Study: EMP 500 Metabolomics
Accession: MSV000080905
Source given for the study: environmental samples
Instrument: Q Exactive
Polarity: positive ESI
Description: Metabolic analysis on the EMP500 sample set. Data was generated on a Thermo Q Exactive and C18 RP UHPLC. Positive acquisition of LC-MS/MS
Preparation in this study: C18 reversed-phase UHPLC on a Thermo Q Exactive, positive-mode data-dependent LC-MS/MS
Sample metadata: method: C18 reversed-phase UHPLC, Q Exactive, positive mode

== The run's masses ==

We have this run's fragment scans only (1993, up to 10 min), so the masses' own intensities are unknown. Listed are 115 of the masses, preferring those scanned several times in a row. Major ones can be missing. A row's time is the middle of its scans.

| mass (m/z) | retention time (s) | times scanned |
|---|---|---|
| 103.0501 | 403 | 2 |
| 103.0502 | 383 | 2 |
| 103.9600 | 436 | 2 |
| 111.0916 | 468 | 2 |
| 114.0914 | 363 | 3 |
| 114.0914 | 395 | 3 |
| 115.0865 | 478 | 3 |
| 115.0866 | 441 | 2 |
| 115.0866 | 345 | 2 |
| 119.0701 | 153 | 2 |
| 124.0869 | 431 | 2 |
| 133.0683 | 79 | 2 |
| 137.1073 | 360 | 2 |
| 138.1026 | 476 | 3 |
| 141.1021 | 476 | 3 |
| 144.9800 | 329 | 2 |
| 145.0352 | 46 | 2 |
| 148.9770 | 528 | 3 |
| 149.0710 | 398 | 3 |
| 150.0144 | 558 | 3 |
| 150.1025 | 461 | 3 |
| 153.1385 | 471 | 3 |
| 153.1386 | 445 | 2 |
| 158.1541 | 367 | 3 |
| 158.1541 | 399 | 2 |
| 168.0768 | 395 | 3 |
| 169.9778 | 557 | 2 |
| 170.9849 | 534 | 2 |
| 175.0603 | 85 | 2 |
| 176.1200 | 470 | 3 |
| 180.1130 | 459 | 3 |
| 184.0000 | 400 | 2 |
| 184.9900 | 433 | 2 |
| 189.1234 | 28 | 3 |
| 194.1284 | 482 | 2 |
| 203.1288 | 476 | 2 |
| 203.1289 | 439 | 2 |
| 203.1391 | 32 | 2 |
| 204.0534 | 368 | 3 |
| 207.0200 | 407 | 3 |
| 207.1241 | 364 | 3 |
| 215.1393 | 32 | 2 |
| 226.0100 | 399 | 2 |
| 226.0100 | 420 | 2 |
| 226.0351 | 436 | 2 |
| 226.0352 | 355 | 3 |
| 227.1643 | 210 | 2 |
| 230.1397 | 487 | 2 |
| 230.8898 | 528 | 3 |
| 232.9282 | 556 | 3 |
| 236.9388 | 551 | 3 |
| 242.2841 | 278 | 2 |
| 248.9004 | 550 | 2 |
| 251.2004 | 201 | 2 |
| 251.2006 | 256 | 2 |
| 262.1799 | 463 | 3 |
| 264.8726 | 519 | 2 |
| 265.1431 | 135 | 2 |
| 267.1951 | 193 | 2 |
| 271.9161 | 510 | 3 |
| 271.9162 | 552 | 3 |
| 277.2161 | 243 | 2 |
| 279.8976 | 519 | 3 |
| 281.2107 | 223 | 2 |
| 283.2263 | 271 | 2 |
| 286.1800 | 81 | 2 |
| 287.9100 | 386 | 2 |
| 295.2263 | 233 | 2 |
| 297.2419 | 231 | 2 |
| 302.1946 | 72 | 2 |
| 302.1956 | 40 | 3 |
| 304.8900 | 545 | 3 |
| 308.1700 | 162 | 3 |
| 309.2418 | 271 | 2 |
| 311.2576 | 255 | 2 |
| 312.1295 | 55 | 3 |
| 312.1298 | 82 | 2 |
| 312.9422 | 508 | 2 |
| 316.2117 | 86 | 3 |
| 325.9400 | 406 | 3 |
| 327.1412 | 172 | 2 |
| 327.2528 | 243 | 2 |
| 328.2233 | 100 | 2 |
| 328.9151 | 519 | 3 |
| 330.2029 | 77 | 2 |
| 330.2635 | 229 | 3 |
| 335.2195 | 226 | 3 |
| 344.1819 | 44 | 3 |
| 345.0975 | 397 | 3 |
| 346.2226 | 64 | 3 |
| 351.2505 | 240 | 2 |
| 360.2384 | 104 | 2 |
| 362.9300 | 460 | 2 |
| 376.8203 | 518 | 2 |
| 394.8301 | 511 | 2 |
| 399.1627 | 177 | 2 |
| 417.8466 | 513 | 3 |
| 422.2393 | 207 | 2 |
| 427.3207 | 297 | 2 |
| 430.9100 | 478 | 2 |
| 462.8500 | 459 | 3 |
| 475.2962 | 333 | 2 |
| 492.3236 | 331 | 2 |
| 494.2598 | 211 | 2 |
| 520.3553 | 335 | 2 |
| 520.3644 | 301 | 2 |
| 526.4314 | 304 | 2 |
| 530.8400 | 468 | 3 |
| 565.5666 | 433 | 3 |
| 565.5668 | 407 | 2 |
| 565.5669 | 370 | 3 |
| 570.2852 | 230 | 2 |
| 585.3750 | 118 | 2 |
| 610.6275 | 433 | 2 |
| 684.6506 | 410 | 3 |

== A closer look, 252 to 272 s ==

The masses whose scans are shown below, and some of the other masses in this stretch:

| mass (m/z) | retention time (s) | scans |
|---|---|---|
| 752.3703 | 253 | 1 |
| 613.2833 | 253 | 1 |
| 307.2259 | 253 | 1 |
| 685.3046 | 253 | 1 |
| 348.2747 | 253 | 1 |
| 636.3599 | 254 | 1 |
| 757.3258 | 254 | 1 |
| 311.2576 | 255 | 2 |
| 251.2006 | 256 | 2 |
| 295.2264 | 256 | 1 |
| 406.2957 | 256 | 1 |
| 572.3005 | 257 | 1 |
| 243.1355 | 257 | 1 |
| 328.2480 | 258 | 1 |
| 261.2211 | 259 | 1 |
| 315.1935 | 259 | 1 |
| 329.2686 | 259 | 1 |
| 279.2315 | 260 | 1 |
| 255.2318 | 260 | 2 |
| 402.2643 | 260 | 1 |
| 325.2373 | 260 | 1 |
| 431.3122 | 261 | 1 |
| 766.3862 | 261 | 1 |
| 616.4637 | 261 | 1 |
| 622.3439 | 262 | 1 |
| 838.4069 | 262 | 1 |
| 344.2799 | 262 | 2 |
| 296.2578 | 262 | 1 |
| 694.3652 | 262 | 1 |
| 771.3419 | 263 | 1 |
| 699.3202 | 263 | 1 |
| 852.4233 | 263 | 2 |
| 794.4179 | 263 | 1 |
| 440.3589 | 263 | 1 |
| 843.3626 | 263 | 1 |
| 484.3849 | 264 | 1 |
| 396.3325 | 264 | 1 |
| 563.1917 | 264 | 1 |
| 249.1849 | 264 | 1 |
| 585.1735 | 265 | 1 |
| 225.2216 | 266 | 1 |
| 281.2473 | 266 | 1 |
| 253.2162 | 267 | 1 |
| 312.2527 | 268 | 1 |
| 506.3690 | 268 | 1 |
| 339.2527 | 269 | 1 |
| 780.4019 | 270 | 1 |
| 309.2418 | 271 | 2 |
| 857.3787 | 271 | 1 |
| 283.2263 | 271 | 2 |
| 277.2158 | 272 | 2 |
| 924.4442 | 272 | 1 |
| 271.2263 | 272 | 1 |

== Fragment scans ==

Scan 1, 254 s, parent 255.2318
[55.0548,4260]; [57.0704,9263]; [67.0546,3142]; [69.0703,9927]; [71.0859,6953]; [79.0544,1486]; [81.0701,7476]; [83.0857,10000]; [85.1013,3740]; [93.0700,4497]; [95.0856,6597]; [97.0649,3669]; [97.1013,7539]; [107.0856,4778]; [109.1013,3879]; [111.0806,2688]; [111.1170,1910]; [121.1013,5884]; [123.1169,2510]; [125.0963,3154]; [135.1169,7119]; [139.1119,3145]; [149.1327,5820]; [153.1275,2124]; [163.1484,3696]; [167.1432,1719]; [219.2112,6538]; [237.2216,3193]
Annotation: The ion is C16H31O2+. (p = 1.00). Likely class: Fatty Acyls.
Annotated peaks: 55.0548 C4H7+; 57.0704 C4H9+ loss of C12H22O2; 67.0546 C5H7+ loss of C11H24O2; 69.0703 C5H9+ loss of C11H22O2; 71.0859 C5H11+ loss of C11H20O2; 79.0544 C6H7+; 81.0701 C6H9+ loss of C10H22O2; 83.0857 C6H11+ loss of C10H20O2; 85.1013 C6H13+ loss of C10H18O2; 93.0700 C7H9+; 95.0856 C7H11+ loss of C9H20O2; 97.0649 C6H9O+ loss of C10H22O; 97.1013 C7H13+ loss of C9H18O2; 107.0856 C8H11+; 109.1013 C8H13+ loss of C8H18O2; 111.0806 C7H11O+ loss of C9H20O; 111.1170 C8H15+ loss of C8H16O2; 121.1013 C9H13+; 123.1169 C9H15+ loss of C7H16O2; 125.0963 C8H13O+ loss of C8H18O; 135.1169 C10H15+; 139.1119 C9H15O+ loss of C7H16O; 153.1275 C10H17O+ loss of C6H14O; 167.1432 C11H19O+ loss of C5H12O; 219.2112 C16H27+ loss of 2 H2O; 237.2216 C16H29O+ loss of H2O

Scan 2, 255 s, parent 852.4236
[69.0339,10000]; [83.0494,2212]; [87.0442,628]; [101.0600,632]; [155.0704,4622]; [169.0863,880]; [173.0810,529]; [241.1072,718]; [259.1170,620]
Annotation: By mass alone: 101.0600 C5H9O2+, 87.0442 C4H7O2+, 83.0494 C5H7O+, 69.0339 C4H5O+.

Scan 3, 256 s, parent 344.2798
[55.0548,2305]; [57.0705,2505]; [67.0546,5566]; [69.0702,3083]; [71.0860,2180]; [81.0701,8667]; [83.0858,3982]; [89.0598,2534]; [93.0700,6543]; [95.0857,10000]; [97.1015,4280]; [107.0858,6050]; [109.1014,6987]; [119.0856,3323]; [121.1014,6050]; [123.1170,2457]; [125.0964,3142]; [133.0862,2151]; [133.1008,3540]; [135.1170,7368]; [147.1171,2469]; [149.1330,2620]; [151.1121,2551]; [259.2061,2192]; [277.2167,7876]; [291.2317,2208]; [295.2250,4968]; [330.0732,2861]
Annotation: The ion is C19H38NO4+. (p = 1.00).
Annotated peaks: 55.0548 C4H7+; 57.0705 C4H9+; 67.0546 C5H7+; 69.0702 C5H9+; 71.0860 C5H11+; 81.0701 C6H9+; 83.0858 C6H11+; 93.0700 C7H9+; 95.0857 C7H11+; 97.1015 C7H13+; 107.0858 C8H11+; 109.1014 C8H13+; 119.0856 C9H11+; 121.1014 C9H13+; 123.1170 C9H15+; 125.0964 C8H13O+; 133.1008 C10H13+; 135.1170 C10H15+; 147.1171 C11H15+; 149.1330 C11H17+; 151.1121 C10H15O+; 259.2061 C18H27O+; 277.2167 C18H29O2+; 291.2317 C19H31O2+ loss of 2 H2O + NH3

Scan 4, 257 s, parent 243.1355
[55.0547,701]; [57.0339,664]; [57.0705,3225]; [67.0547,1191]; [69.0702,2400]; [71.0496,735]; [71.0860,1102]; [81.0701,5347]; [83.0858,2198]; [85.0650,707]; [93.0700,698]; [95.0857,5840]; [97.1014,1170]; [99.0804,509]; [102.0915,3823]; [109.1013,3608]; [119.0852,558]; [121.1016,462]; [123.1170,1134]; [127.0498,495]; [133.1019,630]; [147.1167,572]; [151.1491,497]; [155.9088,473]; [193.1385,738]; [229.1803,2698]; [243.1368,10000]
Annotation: The ion is C14H20NaO2+. This ion alone may not settle the call. (p = 0.95).
Annotated peaks: 55.0547 C4H7+ loss of C10H13NaO2; 57.0339 C3H5O+ loss of C11H15NaO; 57.0705 C4H9+ loss of C10H11NaO2; 67.0547 C5H7+ loss of C9H13NaO2; 69.0702 C5H9+ loss of C9H11NaO2; 71.0496 C4H7O+ loss of C10H13NaO; 71.0860 C5H11+ loss of C9H9NaO2; 81.0701 C6H9+ loss of C8H11NaO2; 83.0858 C6H11+ loss of C8H9NaO2; 85.0650 C5H9O+ loss of C9H11NaO; 93.0700 C7H9+ loss of C7H11NaO2; 95.0857 C7H11+ loss of C7H9NaO2; 97.1014 C7H13+ loss of C7H7NaO2; 99.0804 C6H11O+ loss of C8H9NaO; 109.1013 C8H13+ loss of C6H7NaO2; 119.0852 C9H11+ loss of C5H9NaO2; 121.1016 C9H13+ loss of C5H7NaO2; 123.1170 C9H15+ loss of C5H5NaO2; 133.1019 C10H13+ loss of C4H7NaO2; 147.1167 C11H15+ loss of C3H5NaO2; 151.1491 C11H19+ loss of C3HNaO2; 243.1368 precursor

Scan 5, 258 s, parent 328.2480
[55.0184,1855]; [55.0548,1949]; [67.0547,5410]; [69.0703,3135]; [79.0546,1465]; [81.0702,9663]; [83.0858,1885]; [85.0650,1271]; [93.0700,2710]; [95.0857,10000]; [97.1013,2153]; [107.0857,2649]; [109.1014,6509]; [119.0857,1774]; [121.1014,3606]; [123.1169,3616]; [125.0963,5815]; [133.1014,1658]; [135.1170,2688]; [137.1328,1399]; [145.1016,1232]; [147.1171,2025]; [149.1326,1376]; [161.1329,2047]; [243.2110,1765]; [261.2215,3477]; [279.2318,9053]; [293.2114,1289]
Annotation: The ion is C18H34NO4+. (p = 0.97).
Annotated peaks: 55.0184 C3H3O+; 55.0548 C4H7+; 67.0547 C5H7+; 69.0703 C5H9+; 79.0546 C6H7+; 81.0702 C6H9+; 83.0858 C6H11+; 85.0650 C5H9O+; 93.0700 C7H9+; 95.0857 C7H11+; 97.1013 C7H13+; 107.0857 C8H11+; 109.1014 C8H13+; 119.0857 C9H11+; 121.1014 C9H13+; 123.1169 C9H15+; 125.0963 C8H13O+; 133.1014 C10H13+; 135.1170 C10H15+ loss of C8H19NO4; 137.1328 C10H17+ loss of C8H17NO4; 145.1016 C11H13+; 147.1171 C11H15+; 149.1326 C11H17+ loss of C7H17NO4; 161.1329 C12H17+; 293.2114 C18H29O3+ loss of H2O + NH3

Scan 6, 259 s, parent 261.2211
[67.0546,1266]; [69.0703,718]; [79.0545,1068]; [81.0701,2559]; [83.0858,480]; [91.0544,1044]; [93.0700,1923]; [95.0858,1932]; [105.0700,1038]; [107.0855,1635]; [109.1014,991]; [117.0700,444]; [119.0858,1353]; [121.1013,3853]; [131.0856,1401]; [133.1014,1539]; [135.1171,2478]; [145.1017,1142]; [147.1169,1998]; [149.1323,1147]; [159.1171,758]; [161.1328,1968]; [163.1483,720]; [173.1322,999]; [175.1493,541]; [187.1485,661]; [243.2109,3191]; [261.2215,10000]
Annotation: The ion is C18H29O+. (p = 1.00).
Annotated peaks: 67.0546 C5H7+ loss of C13H22O; 69.0703 C5H9+ loss of C13H20O; 79.0545 C6H7+ loss of C12H22O; 81.0701 C6H9+ loss of C12H20O; 83.0858 C6H11+ loss of C12H18O; 91.0544 C7H7+ loss of C11H22O; 93.0700 C7H9+ loss of C11H20O; 95.0858 C7H11+ loss of C11H18O; 105.0700 C8H9+ loss of C10H20O; 107.0855 C8H11+ loss of C10H18O; 109.1014 C8H13+ loss of C10H16O; 117.0700 C9H9+ loss of C9H20O; 119.0858 C9H11+ loss of C9H18O; 121.1013 C9H13+ loss of C9H16O; 131.0856 C10H11+ loss of C8H18O; 133.1014 C10H13+ loss of C8H16O; 135.1171 C10H15+ loss of C8H14O; 145.1017 C11H13+ loss of C7H16O; 147.1169 C11H15+ loss of C7H14O; 149.1323 C11H17+ loss of C7H12O; 159.1171 C12H15+ loss of C6H14O; 161.1328 C12H17+ loss of C6H12O; 163.1483 C12H19+ loss of C6H10O; 173.1322 C13H17+ loss of C5H12O; 175.1493 C13H19+ loss of C5H10O; 187.1485 C14H19+ loss of C4H10O; 243.2109 C18H27+ loss of H2O; 261.2215 precursor

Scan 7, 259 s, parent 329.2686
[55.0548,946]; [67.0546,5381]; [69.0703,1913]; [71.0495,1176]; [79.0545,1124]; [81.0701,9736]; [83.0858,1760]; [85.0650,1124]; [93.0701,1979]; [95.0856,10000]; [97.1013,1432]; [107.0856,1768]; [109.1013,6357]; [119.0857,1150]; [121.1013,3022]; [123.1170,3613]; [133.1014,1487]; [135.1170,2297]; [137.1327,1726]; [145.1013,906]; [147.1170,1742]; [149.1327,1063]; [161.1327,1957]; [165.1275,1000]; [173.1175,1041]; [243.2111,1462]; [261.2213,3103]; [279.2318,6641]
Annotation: C19H37O4+; most likely C19H36O4 as [M+H]+. No structure assigned. (p = 0.87).
Annotated peaks: 55.0548 C4H7+; 67.0546 C5H7+; 69.0703 C5H9+; 71.0495 C4H7O+; 79.0545 C6H7+; 81.0701 C6H9+; 83.0858 C6H11+; 85.0650 C5H9O+; 93.0701 C7H9+; 95.0856 C7H11+; 97.1013 C7H13+; 107.0856 C8H11+; 109.1013 C8H13+; 119.0857 C9H11+; 121.1013 C9H13+; 123.1170 C9H15+; 133.1014 C10H13+; 135.1170 C10H15+; 137.1327 C10H17+ loss of C9H20O4; 145.1013 C11H13+; 147.1170 C11H15+; 149.1327 C11H17+; 161.1327 C12H17+; 165.1275 C11H17O+; 173.1175 C9H17O3+ loss of C10H20O; 243.2111 C18H27+; 261.2213 C18H29O+; 279.2318 C18H31O2+

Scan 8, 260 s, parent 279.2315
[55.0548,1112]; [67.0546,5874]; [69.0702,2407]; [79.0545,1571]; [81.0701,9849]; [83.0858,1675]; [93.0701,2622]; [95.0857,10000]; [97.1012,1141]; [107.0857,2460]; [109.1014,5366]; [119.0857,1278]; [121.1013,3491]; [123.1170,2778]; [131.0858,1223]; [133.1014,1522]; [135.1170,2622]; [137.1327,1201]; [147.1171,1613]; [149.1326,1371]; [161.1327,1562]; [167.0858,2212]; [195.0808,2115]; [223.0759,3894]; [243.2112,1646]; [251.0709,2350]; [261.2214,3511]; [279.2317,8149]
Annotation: The ion is C18H31O2+. (p = 1.00). Likely class: Fatty Acyls.
Annotated peaks: 55.0548 C4H7+; 67.0546 C5H7+; 69.0702 C5H9+; 79.0545 C6H7+; 81.0701 C6H9+ loss of C12H22O2; 83.0858 C6H11+ loss of C12H20O2; 93.0701 C7H9+ loss of C11H22O2; 95.0857 C7H11+ loss of C11H20O2; 97.1012 C7H13+ loss of C11H18O2; 107.0857 C8H11+ loss of C10H20O2; 109.1014 C8H13+ loss of C10H18O2; 119.0857 C9H11+ loss of C9H20O2; 121.1013 C9H13+ loss of C9H18O2; 123.1170 C9H15+ loss of C9H16O2; 131.0858 C10H11+; 133.1014 C10H13+ loss of C8H18O2; 135.1170 C10H15+ loss of C8H16O2; 137.1327 C10H17+ loss of C8H14O2; 147.1171 C11H15+ loss of C7H16O2; 149.1326 C11H17+ loss of C7H14O2; 161.1327 C12H17+ loss of C6H14O2; 243.2112 C18H27+ loss of 2 H2O; 261.2214 C18H29O+ loss of H2O; 279.2317 precursor

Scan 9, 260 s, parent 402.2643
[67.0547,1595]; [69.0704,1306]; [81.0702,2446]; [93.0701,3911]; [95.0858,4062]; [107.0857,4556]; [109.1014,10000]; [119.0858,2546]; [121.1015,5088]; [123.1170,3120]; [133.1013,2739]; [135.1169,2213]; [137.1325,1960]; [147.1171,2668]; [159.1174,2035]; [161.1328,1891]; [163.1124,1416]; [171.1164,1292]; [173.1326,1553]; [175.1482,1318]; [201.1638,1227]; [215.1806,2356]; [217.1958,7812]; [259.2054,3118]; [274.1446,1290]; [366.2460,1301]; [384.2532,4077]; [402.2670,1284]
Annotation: C24H36NO4+; most likely C24H35NO4 as [M+H]+. No structure assigned. (p = 0.84).
Annotated peaks: 67.0547 C5H7+; 69.0704 C5H9+; 81.0702 C6H9+; 93.0701 C7H9+; 95.0858 C7H11+; 107.0857 C8H11+; 109.1014 C8H13+; 119.0858 C9H11+; 121.1015 C9H13+; 123.1170 C9H15+; 133.1013 C10H13+; 135.1169 C10H15+; 137.1325 C10H17+; 147.1171 C11H15+; 159.1174 C12H15+; 161.1328 C12H17+; 163.1124 C11H15O+; 171.1164 C13H15+; 173.1326 C13H17+; 175.1482 C13H19+; 201.1638 C15H21+; 215.1806 C16H23+ loss of C8H13NO4; 217.1958 C16H25+ loss of C8H11NO4; 259.2054 C18H27O+ loss of C6H9NO3; 274.1446 C16H20NO3+ loss of C8H16O; 384.2532 C24H34NO3+ loss of H2O; 402.2670 precursor
Candidates for C24H35NO4 [M+H]+, with the chance of each: CCCC=CC1C=CC2CC(C)CCC2C1(C)C(O)=C1C(=O)NC(C(C)O)C1=O 0.47; CC=C(C)C1C(C)=CC2CC(C)CC(C)C2C1C(O)=C1C(=O)NC(C(C)O)C1=O (in silico) 0.03; something else 0.50

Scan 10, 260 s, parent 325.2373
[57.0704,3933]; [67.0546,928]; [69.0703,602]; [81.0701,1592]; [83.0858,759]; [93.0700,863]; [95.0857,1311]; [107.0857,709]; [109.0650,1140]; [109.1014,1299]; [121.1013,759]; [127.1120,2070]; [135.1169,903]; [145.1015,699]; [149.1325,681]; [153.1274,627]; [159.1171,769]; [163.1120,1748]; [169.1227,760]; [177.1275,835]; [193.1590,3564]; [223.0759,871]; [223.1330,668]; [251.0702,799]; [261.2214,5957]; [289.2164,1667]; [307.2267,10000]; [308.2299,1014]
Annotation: The ion is C19H33O4+. (p = 1.00).
Annotated peaks: 57.0704 C4H9+; 67.0546 C5H7+; 69.0703 C5H9+; 81.0701 C6H9+; 83.0858 C6H11+; 93.0700 C7H9+; 95.0857 C7H11+; 107.0857 C8H11+; 109.0650 C7H9O+; 109.1014 C8H13+; 121.1013 C9H13+; 127.1120 C8H15O+ loss of C11H18O3; 135.1169 C10H15+ loss of C9H18O4; 145.1015 C11H13+; 149.1325 C11H17+ loss of C8H16O4; 153.1274 C10H17O+ loss of C9H16O3; 159.1171 C12H15+; 163.1120 C11H15O+ loss of C8H18O3; 169.1227 C10H17O2+ loss of C9H16O2; 177.1275 C12H17O+ loss of C7H16O3; 193.1590 C13H21O+ loss of C6H12O3; 223.1330 C13H19O3+ loss of C6H14O; 261.2214 C18H29O+ loss of CH2O2 + H2O; 289.2164 C19H29O2+ loss of 2 H2O; 307.2267 C19H31O3+ loss of H2O

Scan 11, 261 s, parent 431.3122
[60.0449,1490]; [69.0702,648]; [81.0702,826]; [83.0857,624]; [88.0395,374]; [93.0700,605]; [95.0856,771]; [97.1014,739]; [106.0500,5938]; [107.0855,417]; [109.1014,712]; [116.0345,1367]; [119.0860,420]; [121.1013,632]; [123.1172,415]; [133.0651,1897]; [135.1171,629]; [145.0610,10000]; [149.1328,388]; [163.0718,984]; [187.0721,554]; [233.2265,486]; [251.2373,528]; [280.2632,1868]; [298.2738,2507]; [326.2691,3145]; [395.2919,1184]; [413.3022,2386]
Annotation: C22H43N2O6+; most likely C22H42N2O6 as [M+H]+. No structure assigned. (p = 0.98). Likely class: Carboxylic acids and derivatives.
Annotated peaks: 60.0449 C2H6NO+; 69.0702 C5H9+; 81.0702 C6H9+; 83.0857 C6H11+; 93.0700 C7H9+; 95.0856 C7H11+; 97.1014 C7H13+; 106.0500 C3H8NO3+; 107.0855 C8H11+; 109.1014 C8H13+; 116.0345 C4H6NO3+; 119.0860 C9H11+; 121.1013 C9H13+; 123.1172 C9H15+; 133.0651 C9H9O+; 135.1171 C10H15+; 145.0610 C5H9N2O3+; 163.0718 C5H11N2O4+; 187.0721 C7H11N2O4+; 233.2265 C17H29+ loss of C5H14N2O6; 251.2373 C17H31O+ loss of C5H12N2O5; 280.2632 C18H34NO+ loss of C4H9NO5; 298.2738 C18H36NO2+ loss of C4H7NO4; 326.2691 C19H36NO3+ loss of C3H7NO3; 395.2919 C22H39N2O4+ loss of 2 H2O; 413.3022 C22H41N2O5+ loss of H2O

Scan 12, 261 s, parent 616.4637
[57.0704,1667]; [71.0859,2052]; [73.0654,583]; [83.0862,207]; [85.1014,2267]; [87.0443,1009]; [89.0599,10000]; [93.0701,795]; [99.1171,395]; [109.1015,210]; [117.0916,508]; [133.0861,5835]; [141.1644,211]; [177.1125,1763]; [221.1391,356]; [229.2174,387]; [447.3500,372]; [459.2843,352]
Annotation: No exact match. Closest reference: Polidocanol, CCCCCCCCCCCCOCCOCCOCCOCCOCCOCCOCCOCCOCCO ([M+NH4]+ 600.4681), shifted by +15.9949 (+O). (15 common, 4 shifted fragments) So [M+NH4]+ of C30H62O11. Reads as an extra oxygen (hydroxylated or oxidized form). The formula is firmer than the structure.
Annotated peaks: 57.0704 C4H9+; 71.0859 C5H11+; 73.0654 C4H9O+; 83.0862 C6H11+; 85.1014 C6H13+; 87.0443 C4H7O2+; 89.0599 C4H9O2+; 99.1171 C7H15+; 117.0916 C6H13O2+; 133.0861 C6H13O3+; 177.1125 C8H17O4+; 221.1391 C10H21O5+; 229.2174 C14H29O2+

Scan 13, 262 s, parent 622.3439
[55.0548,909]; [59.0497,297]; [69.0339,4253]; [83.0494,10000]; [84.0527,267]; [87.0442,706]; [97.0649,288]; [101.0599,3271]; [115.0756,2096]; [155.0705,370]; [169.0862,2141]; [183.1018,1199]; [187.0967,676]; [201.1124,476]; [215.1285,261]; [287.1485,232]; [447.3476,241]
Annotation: C29H52NO13+; most likely C29H48O13 as [M+NH4]+. No structure assigned. (p = 0.98). Likely class: Carboxylic acids and derivatives.
Annotated peaks: 55.0548 C4H7+; 69.0339 C4H5O+; 83.0494 C5H7O+; 87.0442 C4H7O2+; 101.0599 C5H9O2+; 115.0756 C6H11O2+; 169.0862 C9H13O3+; 183.1018 C10H15O3+; 187.0967 C9H15O4+; 201.1124 C10H17O4+

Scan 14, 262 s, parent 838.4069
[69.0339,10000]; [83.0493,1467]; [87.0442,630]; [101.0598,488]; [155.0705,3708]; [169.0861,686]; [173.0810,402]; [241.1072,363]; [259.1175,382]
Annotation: C38H64NO19+; most likely C38H60O19 as [M+NH4]+. No structure assigned. (p = 0.76).
Annotated peaks: 69.0339 C4H5O+; 83.0493 C5H7O+; 87.0442 C4H7O2+; 101.0598 C5H9O2+; 155.0705 C8H11O3+; 169.0861 C9H13O3+; 173.0810 C8H13O4+
Candidates for C38H60O19 [M+NH4]+, with the chance of each: CCOC(=O)CC(C)OC(=O)CC(C)OC(=O)CC(C)OC(=O)CC(C)OC(=O)CC(C)OC(=O)CC(C)OC(=O)CC(C)OC(=O)CC(C)OC(=O)CC(C)O (in silico) 0.15; something else 0.85

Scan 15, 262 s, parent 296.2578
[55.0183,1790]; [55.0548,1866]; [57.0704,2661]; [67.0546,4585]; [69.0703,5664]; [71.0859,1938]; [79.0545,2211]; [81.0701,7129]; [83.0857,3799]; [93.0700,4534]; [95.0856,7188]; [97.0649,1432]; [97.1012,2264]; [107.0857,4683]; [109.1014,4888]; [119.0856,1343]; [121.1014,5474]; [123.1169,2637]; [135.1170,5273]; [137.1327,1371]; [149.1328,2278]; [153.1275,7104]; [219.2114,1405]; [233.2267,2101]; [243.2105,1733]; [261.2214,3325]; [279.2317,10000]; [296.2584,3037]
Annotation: The ion is C18H34NO2+. (p = 1.00).
Annotated peaks: 55.0183 C3H3O+; 55.0548 C4H7+; 57.0704 C4H9+; 67.0546 C5H7+; 69.0703 C5H9+; 71.0859 C5H11+; 79.0545 C6H7+; 81.0701 C6H9+; 83.0857 C6H11+; 93.0700 C7H9+; 95.0856 C7H11+; 97.0649 C6H9O+ loss of C12H25NO; 97.1012 C7H13+ loss of C11H21NO2; 107.0857 C8H11+ loss of C10H23NO2; 109.1014 C8H13+ loss of C10H21NO2; 119.0856 C9H11+; 121.1014 C9H13+ loss of C9H21NO2; 123.1169 C9H15+ loss of C9H19NO2; 135.1170 C10H15+ loss of C8H19NO2; 137.1327 C10H17+ loss of C8H17NO2; 149.1328 C11H17+ loss of C7H17NO2; 153.1275 C10H17O+ loss of C8H17NO; 219.2114 C16H27+ loss of C2H7NO2; 233.2267 C17H29+ loss of CH5NO2; 243.2105 C18H27+ loss of 2 H2O + NH3; 261.2214 C18H29O+ loss of H2O + NH3; 279.2317 C18H31O2+ loss of NH3; 296.2584 precursor

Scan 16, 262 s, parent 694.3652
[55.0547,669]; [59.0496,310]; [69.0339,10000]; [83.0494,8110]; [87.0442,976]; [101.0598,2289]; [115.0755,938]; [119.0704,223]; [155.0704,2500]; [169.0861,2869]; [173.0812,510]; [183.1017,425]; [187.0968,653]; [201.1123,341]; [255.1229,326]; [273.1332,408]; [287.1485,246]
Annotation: C32H56NO15+; most likely C32H52O15 as [M+NH4]+. No structure assigned. (p = 0.98). Likely class: Carboxylic acids and derivatives.
Annotated peaks: 55.0547 C4H7+; 69.0339 C4H5O+; 83.0494 C5H7O+; 87.0442 C4H7O2+; 101.0598 C5H9O2+; 115.0755 C6H11O2+; 155.0704 C8H11O3+; 169.0861 C9H13O3+; 173.0812 C8H13O4+; 183.1017 C10H15O3+; 187.0968 C9H15O4+; 273.1332 C13H21O6+

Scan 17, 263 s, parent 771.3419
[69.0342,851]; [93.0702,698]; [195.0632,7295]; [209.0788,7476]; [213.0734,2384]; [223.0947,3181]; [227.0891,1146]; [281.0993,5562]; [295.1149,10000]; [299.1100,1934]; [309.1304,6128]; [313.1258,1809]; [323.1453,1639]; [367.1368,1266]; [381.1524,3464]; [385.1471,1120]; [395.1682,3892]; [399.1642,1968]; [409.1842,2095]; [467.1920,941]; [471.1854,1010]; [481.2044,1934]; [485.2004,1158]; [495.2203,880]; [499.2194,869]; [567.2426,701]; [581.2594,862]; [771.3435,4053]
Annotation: C35H56NaO17+; most likely C35H56O17 as [M+Na]+. No structure assigned. (p = 0.96).
Annotated peaks: 69.0342 C4H5O+; 93.0702 C7H9+; 195.0632 C8H12NaO4+; 209.0788 C9H14NaO4+; 213.0734 C8H14NaO5+; 223.0947 C10H16NaO4+; 227.0891 C9H16NaO5+; 281.0993 C12H18NaO6+; 295.1149 C13H20NaO6+; 299.1100 C12H20NaO7+; 309.1304 C14H22NaO6+; 313.1258 C13H22NaO7+; 323.1453 C15H24NaO6+; 367.1368 C16H24NaO8+; 381.1524 C17H26NaO8+; 385.1471 C16H26NaO9+; 467.1920 C23H31O10+; 481.2044 C22H34NaO10+; 499.2194 C24H35O11+; 771.3435 precursor

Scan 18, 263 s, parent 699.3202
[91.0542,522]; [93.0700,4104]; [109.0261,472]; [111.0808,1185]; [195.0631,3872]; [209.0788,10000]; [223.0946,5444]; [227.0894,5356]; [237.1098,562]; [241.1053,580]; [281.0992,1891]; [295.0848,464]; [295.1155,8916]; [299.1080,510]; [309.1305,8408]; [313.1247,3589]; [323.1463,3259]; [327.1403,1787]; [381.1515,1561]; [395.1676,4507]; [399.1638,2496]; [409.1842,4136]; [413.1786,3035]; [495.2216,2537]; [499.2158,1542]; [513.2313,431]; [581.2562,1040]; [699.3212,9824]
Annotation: Appears at about the same time as scan 16, and the two masses fit one molecule, C32H52O15, as [M+NH4]+ there and [M+Na]+ here. So this ion is probably C32H52NaO15+.
Annotated peaks: 91.0542 C7H7+; 93.0700 C7H9+; 109.0261 C4H6NaO2+; 111.0808 C7H11O+; 195.0631 C8H12NaO4+; 209.0788 C9H14NaO4+; 223.0946 C10H16NaO4+; 227.0894 C9H16NaO5+; 237.1098 C11H18NaO4+; 241.1053 C10H18NaO5+; 281.0992 C12H18NaO6+; 295.1155 C13H20NaO6+; 299.1080 C21H15O2+; 309.1305 C14H22NaO6+; 313.1247 C13H22NaO7+; 323.1463 C15H24NaO6+; 327.1403 C14H24NaO7+; 381.1515 C17H26NaO8+; 395.1676 C18H28NaO8+; 413.1786 C18H30NaO9+; 581.2562 C27H42NaO12+ loss of C5H10O3; 699.3212 precursor

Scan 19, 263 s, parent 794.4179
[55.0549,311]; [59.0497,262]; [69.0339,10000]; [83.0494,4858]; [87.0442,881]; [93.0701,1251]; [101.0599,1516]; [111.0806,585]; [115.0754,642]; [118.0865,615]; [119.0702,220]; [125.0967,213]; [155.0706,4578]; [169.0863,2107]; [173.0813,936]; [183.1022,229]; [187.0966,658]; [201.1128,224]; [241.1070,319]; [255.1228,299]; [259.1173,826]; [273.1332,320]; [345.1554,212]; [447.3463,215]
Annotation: C37H64NO17+; most likely C37H60O17 as [M+NH4]+. No structure assigned. (p = 0.94). Likely class: Carboxylic acids and derivatives.
Annotated peaks: 69.0339 C4H5O+; 83.0494 C5H7O+; 87.0442 C4H7O2+; 93.0701 C7H9+; 101.0599 C5H9O2+; 111.0806 C7H11O+; 115.0754 C6H11O2+; 155.0706 C8H11O3+; 169.0863 C9H13O3+; 173.0813 C8H13O4+; 187.0966 C9H15O4+; 259.1173 C12H19O6+

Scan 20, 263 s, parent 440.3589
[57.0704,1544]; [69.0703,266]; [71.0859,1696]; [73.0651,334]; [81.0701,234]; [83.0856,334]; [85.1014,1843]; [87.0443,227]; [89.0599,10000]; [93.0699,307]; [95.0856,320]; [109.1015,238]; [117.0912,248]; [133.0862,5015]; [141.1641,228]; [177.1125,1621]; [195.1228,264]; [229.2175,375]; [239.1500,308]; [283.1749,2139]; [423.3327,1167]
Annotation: C22H50NO7+; most likely C22H46O7 as [M+NH4]+. No structure assigned. (p = 0.97). Likely class: Organooxygen compounds.
Annotated peaks: 57.0704 C4H9+; 71.0859 C5H11+; 85.1014 C6H13+; 89.0599 C4H9O2+; 133.0862 C6H13O3+; 177.1125 C8H17O4+; 283.1749 C12H27O7+ loss of C10H23N; 423.3327 C22H47O7+ loss of NH3
Candidates for C22H46O7 [M+NH4]+, with the chance of each: CCCCCCCCCCOCCOCCOCCOCCOCCOCCO 0.45; CC(C)CCCCCCCOCCOCCOCCOCCOCCOCCO 0.06; something else 0.49

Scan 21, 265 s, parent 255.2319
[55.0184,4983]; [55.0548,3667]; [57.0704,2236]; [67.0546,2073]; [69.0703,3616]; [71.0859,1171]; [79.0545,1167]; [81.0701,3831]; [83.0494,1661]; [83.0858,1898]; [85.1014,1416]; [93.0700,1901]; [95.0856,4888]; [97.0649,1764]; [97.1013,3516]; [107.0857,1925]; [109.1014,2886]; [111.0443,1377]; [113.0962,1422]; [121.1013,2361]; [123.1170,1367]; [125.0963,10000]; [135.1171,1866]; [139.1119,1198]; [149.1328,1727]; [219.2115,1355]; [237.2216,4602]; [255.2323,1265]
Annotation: C16H31O2+; most likely C16H30O2 as [M+H]+. No structure assigned. (p = 0.96). Likely class: Fatty Acyls.
Annotated peaks: 55.0184 C3H3O+; 55.0548 C4H7+; 57.0704 C4H9+ loss of C12H22O2; 67.0546 C5H7+ loss of C11H24O2; 69.0703 C5H9+ loss of C11H22O2; 71.0859 C5H11+ loss of C11H20O2; 79.0545 C6H7+; 81.0701 C6H9+ loss of C10H22O2; 83.0494 C5H7O+ loss of C11H24O; 83.0858 C6H11+ loss of C10H20O2; 85.1014 C6H13+ loss of C10H18O2; 93.0700 C7H9+; 95.0856 C7H11+ loss of C9H20O2; 97.0649 C6H9O+ loss of C10H22O; 97.1013 C7H13+ loss of C9H18O2; 107.0857 C8H11+; 109.1014 C8H13+ loss of C8H18O2; 113.0962 C7H13O+ loss of C9H18O; 121.1013 C9H13+; 123.1170 C9H15+ loss of C7H16O2; 125.0963 C8H13O+ loss of C8H18O; 135.1171 C10H15+; 139.1119 C9H15O+ loss of C7H16O; 219.2115 C16H27+ loss of 2 H2O; 237.2216 C16H29O+ loss of H2O; 255.2323 precursor

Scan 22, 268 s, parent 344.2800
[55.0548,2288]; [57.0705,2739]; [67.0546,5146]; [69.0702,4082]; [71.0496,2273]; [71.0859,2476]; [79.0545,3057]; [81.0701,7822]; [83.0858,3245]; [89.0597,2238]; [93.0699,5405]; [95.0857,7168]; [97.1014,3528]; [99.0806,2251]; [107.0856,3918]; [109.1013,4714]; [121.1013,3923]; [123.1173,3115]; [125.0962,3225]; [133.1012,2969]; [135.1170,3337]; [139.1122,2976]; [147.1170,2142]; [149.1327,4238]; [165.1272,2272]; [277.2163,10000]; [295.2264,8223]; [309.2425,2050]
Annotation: The ion is C19H38NO4+. (p = 1.00). Likely class: Fatty Acyls.
Annotated peaks: 55.0548 C4H7+; 57.0705 C4H9+; 67.0546 C5H7+; 69.0702 C5H9+; 71.0496 C4H7O+; 71.0859 C5H11+; 79.0545 C6H7+; 81.0701 C6H9+; 83.0858 C6H11+; 93.0699 C7H9+; 95.0857 C7H11+; 97.1014 C7H13+; 99.0806 C6H11O+; 107.0856 C8H11+; 109.1013 C8H13+; 121.1013 C9H13+; 123.1173 C9H15+; 125.0962 C8H13O+; 133.1012 C10H13+; 135.1170 C10H15+; 139.1122 C9H15O+; 147.1170 C11H15+; 149.1327 C11H17+; 165.1272 C11H17O+; 277.2163 C18H29O2+; 295.2264 C18H31O3+; 309.2425 C19H33O3+ loss of H2O + NH3

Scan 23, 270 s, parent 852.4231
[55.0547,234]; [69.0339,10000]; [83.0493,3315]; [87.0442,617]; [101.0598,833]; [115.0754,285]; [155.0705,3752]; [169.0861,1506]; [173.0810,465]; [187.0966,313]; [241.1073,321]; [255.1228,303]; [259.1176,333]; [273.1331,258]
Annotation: By mass alone: 155.0705 C8H11O3+, 87.0442 C4H7O2+, 83.0493 C5H7O+, 69.0339 C4H5O+.

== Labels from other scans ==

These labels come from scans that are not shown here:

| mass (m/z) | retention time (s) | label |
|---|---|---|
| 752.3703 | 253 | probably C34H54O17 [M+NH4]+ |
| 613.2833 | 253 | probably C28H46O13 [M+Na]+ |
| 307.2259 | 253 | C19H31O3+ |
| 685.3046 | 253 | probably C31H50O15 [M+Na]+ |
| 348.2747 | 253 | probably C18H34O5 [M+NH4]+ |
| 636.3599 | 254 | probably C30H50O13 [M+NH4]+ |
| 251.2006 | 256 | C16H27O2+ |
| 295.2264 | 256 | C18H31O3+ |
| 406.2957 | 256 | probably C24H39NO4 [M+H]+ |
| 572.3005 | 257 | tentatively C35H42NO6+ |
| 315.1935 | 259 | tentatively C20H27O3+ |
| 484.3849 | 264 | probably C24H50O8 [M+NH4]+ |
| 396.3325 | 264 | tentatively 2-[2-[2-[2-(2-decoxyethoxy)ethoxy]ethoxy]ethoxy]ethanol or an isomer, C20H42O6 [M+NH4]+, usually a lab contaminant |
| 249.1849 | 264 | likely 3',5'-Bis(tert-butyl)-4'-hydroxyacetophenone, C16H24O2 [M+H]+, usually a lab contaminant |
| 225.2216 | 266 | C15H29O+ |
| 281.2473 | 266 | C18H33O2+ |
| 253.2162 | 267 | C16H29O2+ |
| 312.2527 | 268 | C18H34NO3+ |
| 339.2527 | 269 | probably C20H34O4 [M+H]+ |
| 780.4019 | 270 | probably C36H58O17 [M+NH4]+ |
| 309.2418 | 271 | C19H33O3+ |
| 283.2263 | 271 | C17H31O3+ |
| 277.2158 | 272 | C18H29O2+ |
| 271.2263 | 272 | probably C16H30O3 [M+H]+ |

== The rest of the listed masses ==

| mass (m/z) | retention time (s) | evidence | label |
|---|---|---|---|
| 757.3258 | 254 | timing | probably [M+Na]+ of the molecule that gives 752.3703 (C34H54O17) |
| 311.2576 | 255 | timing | probably [M+H-H2O]+ of the molecule that gives 329.2686 (C19H36O4) |
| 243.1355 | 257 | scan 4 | probably C14H20NaO2+ |
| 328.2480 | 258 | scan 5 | C18H34NO4+ |
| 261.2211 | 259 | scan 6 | C18H29O+ |
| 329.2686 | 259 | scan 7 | probably C19H36O4 [M+H]+ |
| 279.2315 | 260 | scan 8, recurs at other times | C18H31O2+ (perhaps background, or a peak's tail) |
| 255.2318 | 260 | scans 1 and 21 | probably C16H30O2 [M+H]+ |
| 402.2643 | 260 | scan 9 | probably C24H35NO4 [M+H]+ |
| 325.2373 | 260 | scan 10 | C19H33O4+ |
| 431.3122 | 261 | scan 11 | probably C22H42N2O6 [M+H]+ |
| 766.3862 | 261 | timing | probably [M+NH4]+ of the molecule that gives 771.3419 (C35H56O17) |
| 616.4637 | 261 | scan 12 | probably C30H62O11 [M+NH4]+ |
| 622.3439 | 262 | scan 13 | probably C29H48O13 [M+NH4]+ |
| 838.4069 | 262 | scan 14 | probably C38H60O19 [M+NH4]+ |
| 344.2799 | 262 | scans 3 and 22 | C19H38NO4+ |
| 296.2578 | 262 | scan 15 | C18H34NO2+ |
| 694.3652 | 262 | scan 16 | probably C32H52O15 [M+NH4]+ |
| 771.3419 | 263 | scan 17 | probably C35H56O17 [M+Na]+ |
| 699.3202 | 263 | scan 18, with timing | probably [M+Na]+ of the molecule that gives 694.3652 (C32H52O15) |
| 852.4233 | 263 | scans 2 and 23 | unknown |
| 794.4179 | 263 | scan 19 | probably C37H60O17 [M+NH4]+ |
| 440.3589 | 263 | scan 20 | probably C22H46O7 [M+NH4]+ |
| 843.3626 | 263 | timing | probably [M+Na]+ of the molecule that gives 838.4069 (C38H60O19) |
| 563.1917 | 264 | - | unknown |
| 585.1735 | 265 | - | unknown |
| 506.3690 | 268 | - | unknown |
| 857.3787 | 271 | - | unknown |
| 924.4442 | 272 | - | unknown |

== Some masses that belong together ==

- At 253 s, 2 masses probably come from one molecule, C34H54O17: 752.3703 [M+NH4]+ and 757.3258 [M+Na]+.
- At 259 s, 2 masses probably come from one molecule, C19H36O4: 329.2686 [M+H]+ and 311.2576 [M+H-H2O]+.
- At 262 s, 2 masses probably come from one molecule, C38H60O19: 838.4069 [M+NH4]+ and 843.3626 [M+Na]+.
- At 262 s, 2 masses probably come from one molecule, C32H52O15: 694.3652 [M+NH4]+ and 699.3202 [M+Na]+.
- At 263 s, 2 masses probably come from one molecule, C35H56O17: 771.3419 [M+Na]+ and 766.3862 [M+NH4]+.